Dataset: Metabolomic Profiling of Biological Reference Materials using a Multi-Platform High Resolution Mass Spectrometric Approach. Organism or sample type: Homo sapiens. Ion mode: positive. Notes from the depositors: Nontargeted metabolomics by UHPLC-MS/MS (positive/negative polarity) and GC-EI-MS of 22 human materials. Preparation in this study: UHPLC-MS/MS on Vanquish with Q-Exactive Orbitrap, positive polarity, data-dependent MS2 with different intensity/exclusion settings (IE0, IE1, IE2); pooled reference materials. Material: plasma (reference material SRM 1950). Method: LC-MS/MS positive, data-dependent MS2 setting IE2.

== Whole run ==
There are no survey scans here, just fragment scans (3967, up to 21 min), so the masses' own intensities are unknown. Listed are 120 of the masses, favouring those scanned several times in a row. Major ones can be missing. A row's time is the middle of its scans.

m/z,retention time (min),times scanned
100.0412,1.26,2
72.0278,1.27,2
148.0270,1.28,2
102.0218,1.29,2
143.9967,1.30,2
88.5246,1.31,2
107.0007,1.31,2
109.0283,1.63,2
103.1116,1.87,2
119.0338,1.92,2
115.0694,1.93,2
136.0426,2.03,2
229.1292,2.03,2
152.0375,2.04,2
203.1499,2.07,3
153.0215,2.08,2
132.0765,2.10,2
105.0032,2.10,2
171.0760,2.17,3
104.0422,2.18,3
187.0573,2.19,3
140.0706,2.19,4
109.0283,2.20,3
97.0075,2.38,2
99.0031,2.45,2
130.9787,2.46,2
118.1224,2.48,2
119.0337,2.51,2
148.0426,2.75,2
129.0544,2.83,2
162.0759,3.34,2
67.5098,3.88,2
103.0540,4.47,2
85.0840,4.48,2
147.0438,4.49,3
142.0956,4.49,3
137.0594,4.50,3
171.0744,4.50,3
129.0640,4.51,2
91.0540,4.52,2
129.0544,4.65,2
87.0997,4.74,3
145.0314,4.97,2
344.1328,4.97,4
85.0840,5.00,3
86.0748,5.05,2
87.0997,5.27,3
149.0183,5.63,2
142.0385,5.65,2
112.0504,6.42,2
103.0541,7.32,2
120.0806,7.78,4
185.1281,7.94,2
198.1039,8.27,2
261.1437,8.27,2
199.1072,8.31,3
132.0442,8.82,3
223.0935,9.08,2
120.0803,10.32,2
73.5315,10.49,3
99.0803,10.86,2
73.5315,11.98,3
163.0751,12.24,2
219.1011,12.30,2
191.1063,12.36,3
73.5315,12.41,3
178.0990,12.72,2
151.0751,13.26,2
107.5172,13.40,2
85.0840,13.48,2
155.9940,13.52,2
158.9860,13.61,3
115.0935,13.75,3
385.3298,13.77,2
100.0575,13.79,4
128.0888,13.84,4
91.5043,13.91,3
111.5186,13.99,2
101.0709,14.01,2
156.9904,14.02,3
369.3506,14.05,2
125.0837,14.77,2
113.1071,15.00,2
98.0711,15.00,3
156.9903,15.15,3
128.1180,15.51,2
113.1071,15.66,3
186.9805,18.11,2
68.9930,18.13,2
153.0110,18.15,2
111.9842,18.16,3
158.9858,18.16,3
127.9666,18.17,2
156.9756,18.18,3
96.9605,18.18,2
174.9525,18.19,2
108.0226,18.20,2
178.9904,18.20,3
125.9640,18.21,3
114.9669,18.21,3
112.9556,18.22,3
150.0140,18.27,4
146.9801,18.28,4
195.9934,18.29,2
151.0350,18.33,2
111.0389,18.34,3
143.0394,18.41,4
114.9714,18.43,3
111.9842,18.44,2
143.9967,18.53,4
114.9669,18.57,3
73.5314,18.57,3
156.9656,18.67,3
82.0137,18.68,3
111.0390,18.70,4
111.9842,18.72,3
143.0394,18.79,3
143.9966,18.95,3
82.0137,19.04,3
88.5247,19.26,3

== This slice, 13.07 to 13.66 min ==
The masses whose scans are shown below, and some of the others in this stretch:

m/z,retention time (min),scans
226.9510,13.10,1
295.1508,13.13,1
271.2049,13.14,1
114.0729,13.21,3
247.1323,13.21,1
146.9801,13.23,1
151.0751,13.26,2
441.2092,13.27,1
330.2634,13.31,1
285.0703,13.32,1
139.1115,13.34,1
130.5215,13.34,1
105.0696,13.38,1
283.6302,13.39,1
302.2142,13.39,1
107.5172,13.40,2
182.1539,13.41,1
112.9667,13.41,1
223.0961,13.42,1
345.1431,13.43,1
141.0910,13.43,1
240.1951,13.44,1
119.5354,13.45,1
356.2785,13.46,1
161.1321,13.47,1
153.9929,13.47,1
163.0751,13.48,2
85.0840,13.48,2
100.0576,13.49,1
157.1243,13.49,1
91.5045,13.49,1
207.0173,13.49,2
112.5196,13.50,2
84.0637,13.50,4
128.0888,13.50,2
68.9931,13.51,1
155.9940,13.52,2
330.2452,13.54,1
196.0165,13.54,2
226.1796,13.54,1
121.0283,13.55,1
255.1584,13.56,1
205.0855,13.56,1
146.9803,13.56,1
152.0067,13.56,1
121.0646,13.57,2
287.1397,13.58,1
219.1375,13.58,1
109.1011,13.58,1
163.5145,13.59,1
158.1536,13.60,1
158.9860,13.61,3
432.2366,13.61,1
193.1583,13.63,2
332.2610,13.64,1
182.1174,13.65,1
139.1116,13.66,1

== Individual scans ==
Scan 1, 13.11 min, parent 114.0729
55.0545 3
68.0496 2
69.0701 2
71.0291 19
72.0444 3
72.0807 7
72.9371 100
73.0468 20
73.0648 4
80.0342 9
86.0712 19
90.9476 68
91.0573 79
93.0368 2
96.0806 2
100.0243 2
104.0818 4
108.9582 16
No confident formula. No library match.

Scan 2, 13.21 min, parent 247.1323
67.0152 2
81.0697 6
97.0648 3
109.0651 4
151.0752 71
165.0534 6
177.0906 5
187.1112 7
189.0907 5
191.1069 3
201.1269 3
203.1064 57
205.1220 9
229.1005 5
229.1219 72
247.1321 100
Composition C15H19O3+; not identified further. Likely class: Benzopyrans.
Assigned peaks:
81.0697: C6H9+
97.0648: C6H9O+
109.0651: C7H9O+
151.0752: C9H11O2+ loss of C6H8O
177.0906: C11H13O2+ loss of C4H6O
187.1112: C13H15O+ loss of C2H4O2
189.0907: C12H13O2+ loss of C3H6O
191.1069: C12H15O2+ loss of C3H4O
201.1269: C14H17O+ loss of CH2O2
203.1064: C13H15O2+ loss of C2H4O
205.1220: C13H17O2+ loss of C2H2O
229.1219: C15H17O2+ loss of H2O
247.1321: precursor

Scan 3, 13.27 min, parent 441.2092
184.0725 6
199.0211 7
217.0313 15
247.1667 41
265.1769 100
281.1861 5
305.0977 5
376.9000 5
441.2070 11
Ion C20H34NaO9+, likely [M+Na]+ of C20H34O9; structure open.
Assigned peaks:
199.0211: C6H8NaO6+
217.0313: C6H10NaO7+
247.1667: C14H24NaO2+
265.1769: C14H26NaO3+
441.2070: precursor

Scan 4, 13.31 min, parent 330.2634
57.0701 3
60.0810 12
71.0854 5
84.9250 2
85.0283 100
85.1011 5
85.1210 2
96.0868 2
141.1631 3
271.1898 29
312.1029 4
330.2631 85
Fragments are those of a acylcarnitine. Mass fits CAR 11:0, C18H35NO4, as [M+H]+.
Assigned peaks:
60.0810: C3H10N+
71.0854: C5H11+
85.0283: C4H5O2+
85.1011: C6H13+
271.1898: C15H27O4+ loss of C3H9N
330.2631: precursor

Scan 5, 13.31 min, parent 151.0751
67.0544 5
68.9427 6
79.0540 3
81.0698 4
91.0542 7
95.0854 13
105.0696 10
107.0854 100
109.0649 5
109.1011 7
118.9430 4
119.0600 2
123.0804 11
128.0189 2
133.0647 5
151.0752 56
Ion C9H11O2+, likely [M+H]+ of C9H10O2; structure open. Likely class: Benzene and substituted derivatives.
Chance of each structure for C9H10O2 [M+H]+:
3,4-Dimethylbenzoic acid, Cc1ccc(C(=O)O)cc1C 0.22
Hydrocinnamic acid, O=C(O)CCc1ccccc1 0.09
3,5-dimethylbenzoic acid, Cc1cc(C)cc(C(=O)O)c1 0.08
2,3-dimethylbenzoic acid, Cc1cccc(C(=O)O)c1C 0.07
2,4-dimethylbenzoic acid, Cc1ccc(C(=O)O)c(C)c1 0.05
other 0.49
Assigned peaks:
67.0544: C5H7+ loss of C4H4O2
81.0698: C6H9+ loss of C3H2O2
91.0542: C7H7+ loss of C2H4O2
95.0854: C7H11+ loss of C2O2
105.0696: C8H9+ loss of CH2O2
107.0854: C8H11+ loss of CO2
109.0649: C7H9O+ loss of C2H2O
123.0804: C8H11O+ loss of CO
133.0647: C9H9O+ loss of H2O
151.0752: precursor

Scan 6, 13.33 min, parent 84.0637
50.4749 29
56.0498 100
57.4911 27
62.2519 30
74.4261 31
Composition C4H7N2+; not identified further. What was isolated is the M+1 isotope of that ion.

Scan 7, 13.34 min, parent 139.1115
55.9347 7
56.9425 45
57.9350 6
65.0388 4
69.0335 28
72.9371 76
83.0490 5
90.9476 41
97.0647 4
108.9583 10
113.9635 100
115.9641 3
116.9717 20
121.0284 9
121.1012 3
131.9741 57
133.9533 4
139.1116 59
Best ion formula, uncertain: C9H15O+. Some main peaks are unassigned, so the spectrum may be mixed.

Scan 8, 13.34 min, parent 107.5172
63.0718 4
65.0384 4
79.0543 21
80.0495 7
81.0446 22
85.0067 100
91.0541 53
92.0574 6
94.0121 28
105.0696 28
No confident formula. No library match.

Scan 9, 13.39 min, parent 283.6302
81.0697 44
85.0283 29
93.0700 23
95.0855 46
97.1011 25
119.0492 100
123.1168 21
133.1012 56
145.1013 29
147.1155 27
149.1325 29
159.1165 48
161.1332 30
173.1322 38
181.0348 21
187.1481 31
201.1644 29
Fragments with one fitting formula: 81.0697 C6H9+. No confident formula. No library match.

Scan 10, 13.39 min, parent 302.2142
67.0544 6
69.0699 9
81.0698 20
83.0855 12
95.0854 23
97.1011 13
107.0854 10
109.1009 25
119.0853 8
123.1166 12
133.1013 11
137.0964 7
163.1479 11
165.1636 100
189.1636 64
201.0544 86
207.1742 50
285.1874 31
Composition C16H32NO2S+; not identified further.
Assigned peaks:
67.0544: C5H7+
69.0699: C5H9+
81.0698: C6H9+
83.0855: C6H11+
95.0854: C7H11+
97.1011: C7H13+
107.0854: C8H11+
109.1009: C8H13+
119.0853: C9H11+
123.1166: C9H15+
133.1013: C10H13+
137.0964: C9H13O+
163.1479: C12H19+
165.1636: C12H21+
189.1636: C14H21+
207.1742: C14H23O+
285.1874: C16H29O2S+ loss of NH3

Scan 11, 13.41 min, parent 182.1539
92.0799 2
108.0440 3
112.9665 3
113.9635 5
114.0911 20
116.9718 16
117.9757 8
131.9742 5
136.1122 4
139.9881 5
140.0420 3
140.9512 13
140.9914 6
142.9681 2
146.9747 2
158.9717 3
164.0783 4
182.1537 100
Composition C11H20NO+; not identified further. A better scan would help confirm this.

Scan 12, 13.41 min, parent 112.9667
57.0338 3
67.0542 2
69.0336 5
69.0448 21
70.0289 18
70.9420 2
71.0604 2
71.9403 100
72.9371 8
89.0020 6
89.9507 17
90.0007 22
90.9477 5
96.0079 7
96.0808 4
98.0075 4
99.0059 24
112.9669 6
No confident formula. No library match.

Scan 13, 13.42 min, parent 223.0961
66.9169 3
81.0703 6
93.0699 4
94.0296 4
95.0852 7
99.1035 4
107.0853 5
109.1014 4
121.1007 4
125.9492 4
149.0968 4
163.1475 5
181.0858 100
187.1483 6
Ion C12H15O4+, likely [M+H]+ of C12H14O4; structure open.
Assigned peaks:
81.0703: C6H9+
93.0699: C7H9+
95.0852: C7H11+
107.0853: C8H11+
149.0968: C10H13O+ loss of C2H2O3
181.0858: C10H13O3+ loss of C2H2O

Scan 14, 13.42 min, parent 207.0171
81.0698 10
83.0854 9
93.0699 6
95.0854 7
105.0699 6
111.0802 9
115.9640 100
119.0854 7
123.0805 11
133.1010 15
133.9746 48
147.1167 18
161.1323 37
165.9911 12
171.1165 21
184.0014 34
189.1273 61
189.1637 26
No confident formula. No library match.

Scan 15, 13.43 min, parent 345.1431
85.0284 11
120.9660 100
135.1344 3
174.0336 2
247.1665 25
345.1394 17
Best ion formula, uncertain: C14H27NaO6P+. Some main peaks are unassigned, so the spectrum may be mixed.

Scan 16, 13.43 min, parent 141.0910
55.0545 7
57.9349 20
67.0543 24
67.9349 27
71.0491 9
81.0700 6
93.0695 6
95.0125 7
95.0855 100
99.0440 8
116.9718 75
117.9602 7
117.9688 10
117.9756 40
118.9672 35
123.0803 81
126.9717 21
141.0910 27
Composition C8H13O2+; not identified further.

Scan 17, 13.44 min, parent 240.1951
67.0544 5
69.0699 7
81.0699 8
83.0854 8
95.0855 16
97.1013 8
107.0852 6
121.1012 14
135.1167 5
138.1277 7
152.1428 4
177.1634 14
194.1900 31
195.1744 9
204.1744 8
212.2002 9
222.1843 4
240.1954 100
Composition C14H26NO2+; not identified further.
Chance of each structure:
14-amino-14-oxotetradecanoic acid, NC(=O)CCCCCCCCCCCCC(=O)O as [M+H-H2O]+ (in silico) 0.11
azacyclopentadecane-2,15-dione, O=C1CCCCCCCCCCCCC(=O)N1 as [M+H]+ 0.09
13-cyanotridecanoic acid, N#CCCCCCCCCCCCCC(=O)O as [M+H]+ 0.05
other 0.75
Assigned peaks:
67.0544: C5H7+
69.0699: C5H9+
81.0699: C6H9+
83.0854: C6H11+
95.0855: C7H11+
97.1013: C7H13+
107.0852: C8H11+
121.1012: C9H13+
135.1167: C10H15+
138.1277: C9H16N+
152.1428: C10H18N+ loss of C4H8O2
177.1634: C13H21+ loss of CH5NO2
194.1900: C13H24N+ loss of CH2O2
195.1744: C13H23O+ loss of CH3NO
204.1744: C14H22N+ loss of 2 H2O
212.2002: C13H26NO+ loss of CO
222.1843: C14H24NO+ loss of H2O
240.1954: precursor

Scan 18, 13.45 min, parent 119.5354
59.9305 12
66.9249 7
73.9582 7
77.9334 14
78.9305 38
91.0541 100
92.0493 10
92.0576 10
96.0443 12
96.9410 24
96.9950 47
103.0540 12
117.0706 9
No confident formula. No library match.

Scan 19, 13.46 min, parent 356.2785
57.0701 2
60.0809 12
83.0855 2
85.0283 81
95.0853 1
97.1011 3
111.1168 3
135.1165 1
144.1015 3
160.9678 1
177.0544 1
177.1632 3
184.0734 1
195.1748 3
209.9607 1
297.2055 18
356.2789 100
Lipid: CAR 13:1 (C20H37NO4, [M+H]+).
Assigned peaks:
60.0809: C3H10N+
85.0283: C4H5O2+
297.2055: C17H29O4+ loss of C3H9N
356.2789: precursor

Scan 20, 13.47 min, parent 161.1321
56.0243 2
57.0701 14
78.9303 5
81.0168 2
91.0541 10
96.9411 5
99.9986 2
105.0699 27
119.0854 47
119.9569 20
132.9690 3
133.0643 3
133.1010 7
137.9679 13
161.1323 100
Composition C12H17+; not identified further. Likely class: Benzene and substituted derivatives.
Chance of each structure:
1-[4-(2-methylpropyl)phenyl]ethan-1-ol, CC(C)Cc1ccc(C(C)O)cc1 as [M+H-H2O]+ 0.37
1-ethenyl-4-(2-methylpropyl)benzene, C=Cc1ccc(CC(C)C)cc1 as [M+H]+ 0.03
other 0.60
Assigned peaks:
57.0701: C4H9+
91.0541: C7H7+ loss of C5H10
105.0699: C8H9+ loss of C4H8
119.0854: C9H11+ loss of C3H6
133.1010: C10H13+ loss of C2H4
161.1323: precursor

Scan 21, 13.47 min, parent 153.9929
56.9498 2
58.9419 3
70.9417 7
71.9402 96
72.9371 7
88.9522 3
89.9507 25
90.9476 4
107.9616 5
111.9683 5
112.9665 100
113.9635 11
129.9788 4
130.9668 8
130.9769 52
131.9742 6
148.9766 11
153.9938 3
Likely inorganic or metal-containing ion.

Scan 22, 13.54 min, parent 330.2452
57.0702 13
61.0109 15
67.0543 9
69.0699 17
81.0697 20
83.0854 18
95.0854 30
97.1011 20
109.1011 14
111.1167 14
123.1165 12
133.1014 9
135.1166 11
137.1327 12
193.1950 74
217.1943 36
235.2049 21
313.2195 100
Mass differences fit NH3 to 313.2195. Ranked ion formulas (unconfirmed): C18H36NO2S+, score 0.56. Under C18H36NO2S+: assigned product ions: 313.2195 C18H33O2S+, 235.2049 C16H27O+, 217.1943 C16H25+, 193.1950 C14H25+, 137.1327 C10H17+, 135.1166 C10H15+, 133.1014 C10H13+, 123.1165 C9H15+, 111.1167 C8H15+, 109.1011 C8H13+, 97.1011 C7H13+, 95.0854 C7H11+, 83.0854 C6H11+, 81.0697 C6H9+, 69.0699 C5H9+, 67.0543 C5H7+, 61.0109 C2H5S+, 57.0702 C4H9+. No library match.

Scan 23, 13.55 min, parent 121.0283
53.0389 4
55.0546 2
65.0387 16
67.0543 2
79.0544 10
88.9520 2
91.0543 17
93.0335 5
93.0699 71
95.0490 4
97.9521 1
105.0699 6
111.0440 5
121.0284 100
Composition C7H5O2+; not identified further.

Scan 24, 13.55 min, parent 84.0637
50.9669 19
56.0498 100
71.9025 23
Ion C4H7N2+, likely [M+H]+ of C4H6N2; structure open. What was isolated is the M+1 isotope of that ion.

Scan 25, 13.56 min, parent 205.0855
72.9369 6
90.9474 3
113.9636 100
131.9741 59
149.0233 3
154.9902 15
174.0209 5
Best ion formula, uncertain: C12H13O3+. This ion alone may not settle the call. Some main peaks are unassigned, so the spectrum may be mixed.

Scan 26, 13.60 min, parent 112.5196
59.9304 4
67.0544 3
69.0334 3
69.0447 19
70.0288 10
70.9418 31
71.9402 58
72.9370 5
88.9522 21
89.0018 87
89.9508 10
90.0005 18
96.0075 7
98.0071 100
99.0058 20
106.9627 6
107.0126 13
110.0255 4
No confident formula. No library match.

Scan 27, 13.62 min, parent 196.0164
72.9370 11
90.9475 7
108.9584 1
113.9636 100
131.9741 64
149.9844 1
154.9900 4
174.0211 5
Likely inorganic or metal-containing ion.

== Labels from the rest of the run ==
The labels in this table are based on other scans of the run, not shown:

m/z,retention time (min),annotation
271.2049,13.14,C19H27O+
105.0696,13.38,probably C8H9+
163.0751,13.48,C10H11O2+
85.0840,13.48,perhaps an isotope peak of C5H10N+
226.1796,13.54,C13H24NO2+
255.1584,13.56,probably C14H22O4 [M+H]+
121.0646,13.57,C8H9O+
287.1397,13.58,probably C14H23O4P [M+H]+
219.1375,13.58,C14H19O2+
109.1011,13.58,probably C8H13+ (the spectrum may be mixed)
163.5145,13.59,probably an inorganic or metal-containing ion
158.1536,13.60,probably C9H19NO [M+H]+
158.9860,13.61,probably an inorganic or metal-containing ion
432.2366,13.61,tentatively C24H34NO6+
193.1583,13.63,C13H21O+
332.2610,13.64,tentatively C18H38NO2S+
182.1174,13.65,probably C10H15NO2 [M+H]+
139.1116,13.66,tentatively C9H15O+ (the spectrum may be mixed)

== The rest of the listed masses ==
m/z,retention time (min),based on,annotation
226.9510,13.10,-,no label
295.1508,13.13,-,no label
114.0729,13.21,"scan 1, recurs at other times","no label (perhaps background, or a peak's tail)"
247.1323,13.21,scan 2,C15H19O3+
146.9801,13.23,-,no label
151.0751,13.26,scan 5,probably C9H10O2 [M+H]+
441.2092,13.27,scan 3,probably C20H34O9 [M+Na]+
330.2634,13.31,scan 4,"CAR 11:0, C18H35NO4 [M+H]+"
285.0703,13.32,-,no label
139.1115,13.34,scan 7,tentatively C9H15O+ (the spectrum may be mixed)
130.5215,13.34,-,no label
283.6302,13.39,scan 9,no label
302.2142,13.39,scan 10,C16H32NO2S+
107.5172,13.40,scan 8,no label
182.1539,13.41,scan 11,probably C11H20NO+
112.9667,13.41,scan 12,no label
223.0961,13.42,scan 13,probably C12H14O4 [M+H]+
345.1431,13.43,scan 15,tentatively C14H27NaO6P+ (the spectrum may be mixed)
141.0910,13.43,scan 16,probably C8H13O2+
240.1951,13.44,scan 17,C14H26NO2+
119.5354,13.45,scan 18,no label
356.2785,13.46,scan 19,"CAR 13:1, C20H37NO4 [M+H]+"
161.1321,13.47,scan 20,C12H17+
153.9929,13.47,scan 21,probably an inorganic or metal-containing ion
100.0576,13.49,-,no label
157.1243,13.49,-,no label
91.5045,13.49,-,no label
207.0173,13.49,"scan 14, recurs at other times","no label (perhaps background, or a peak's tail)"
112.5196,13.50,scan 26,no label
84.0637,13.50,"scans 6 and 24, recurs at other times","perhaps an isotope peak of C4H7N2+ (perhaps background, or a peak's tail)"
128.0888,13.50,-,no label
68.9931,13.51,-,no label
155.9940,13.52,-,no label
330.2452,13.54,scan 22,no label
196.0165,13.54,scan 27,probably an inorganic or metal-containing ion
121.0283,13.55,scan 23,probably C7H5O2+
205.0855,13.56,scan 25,tentatively C12H13O3+ (the spectrum may be mixed)
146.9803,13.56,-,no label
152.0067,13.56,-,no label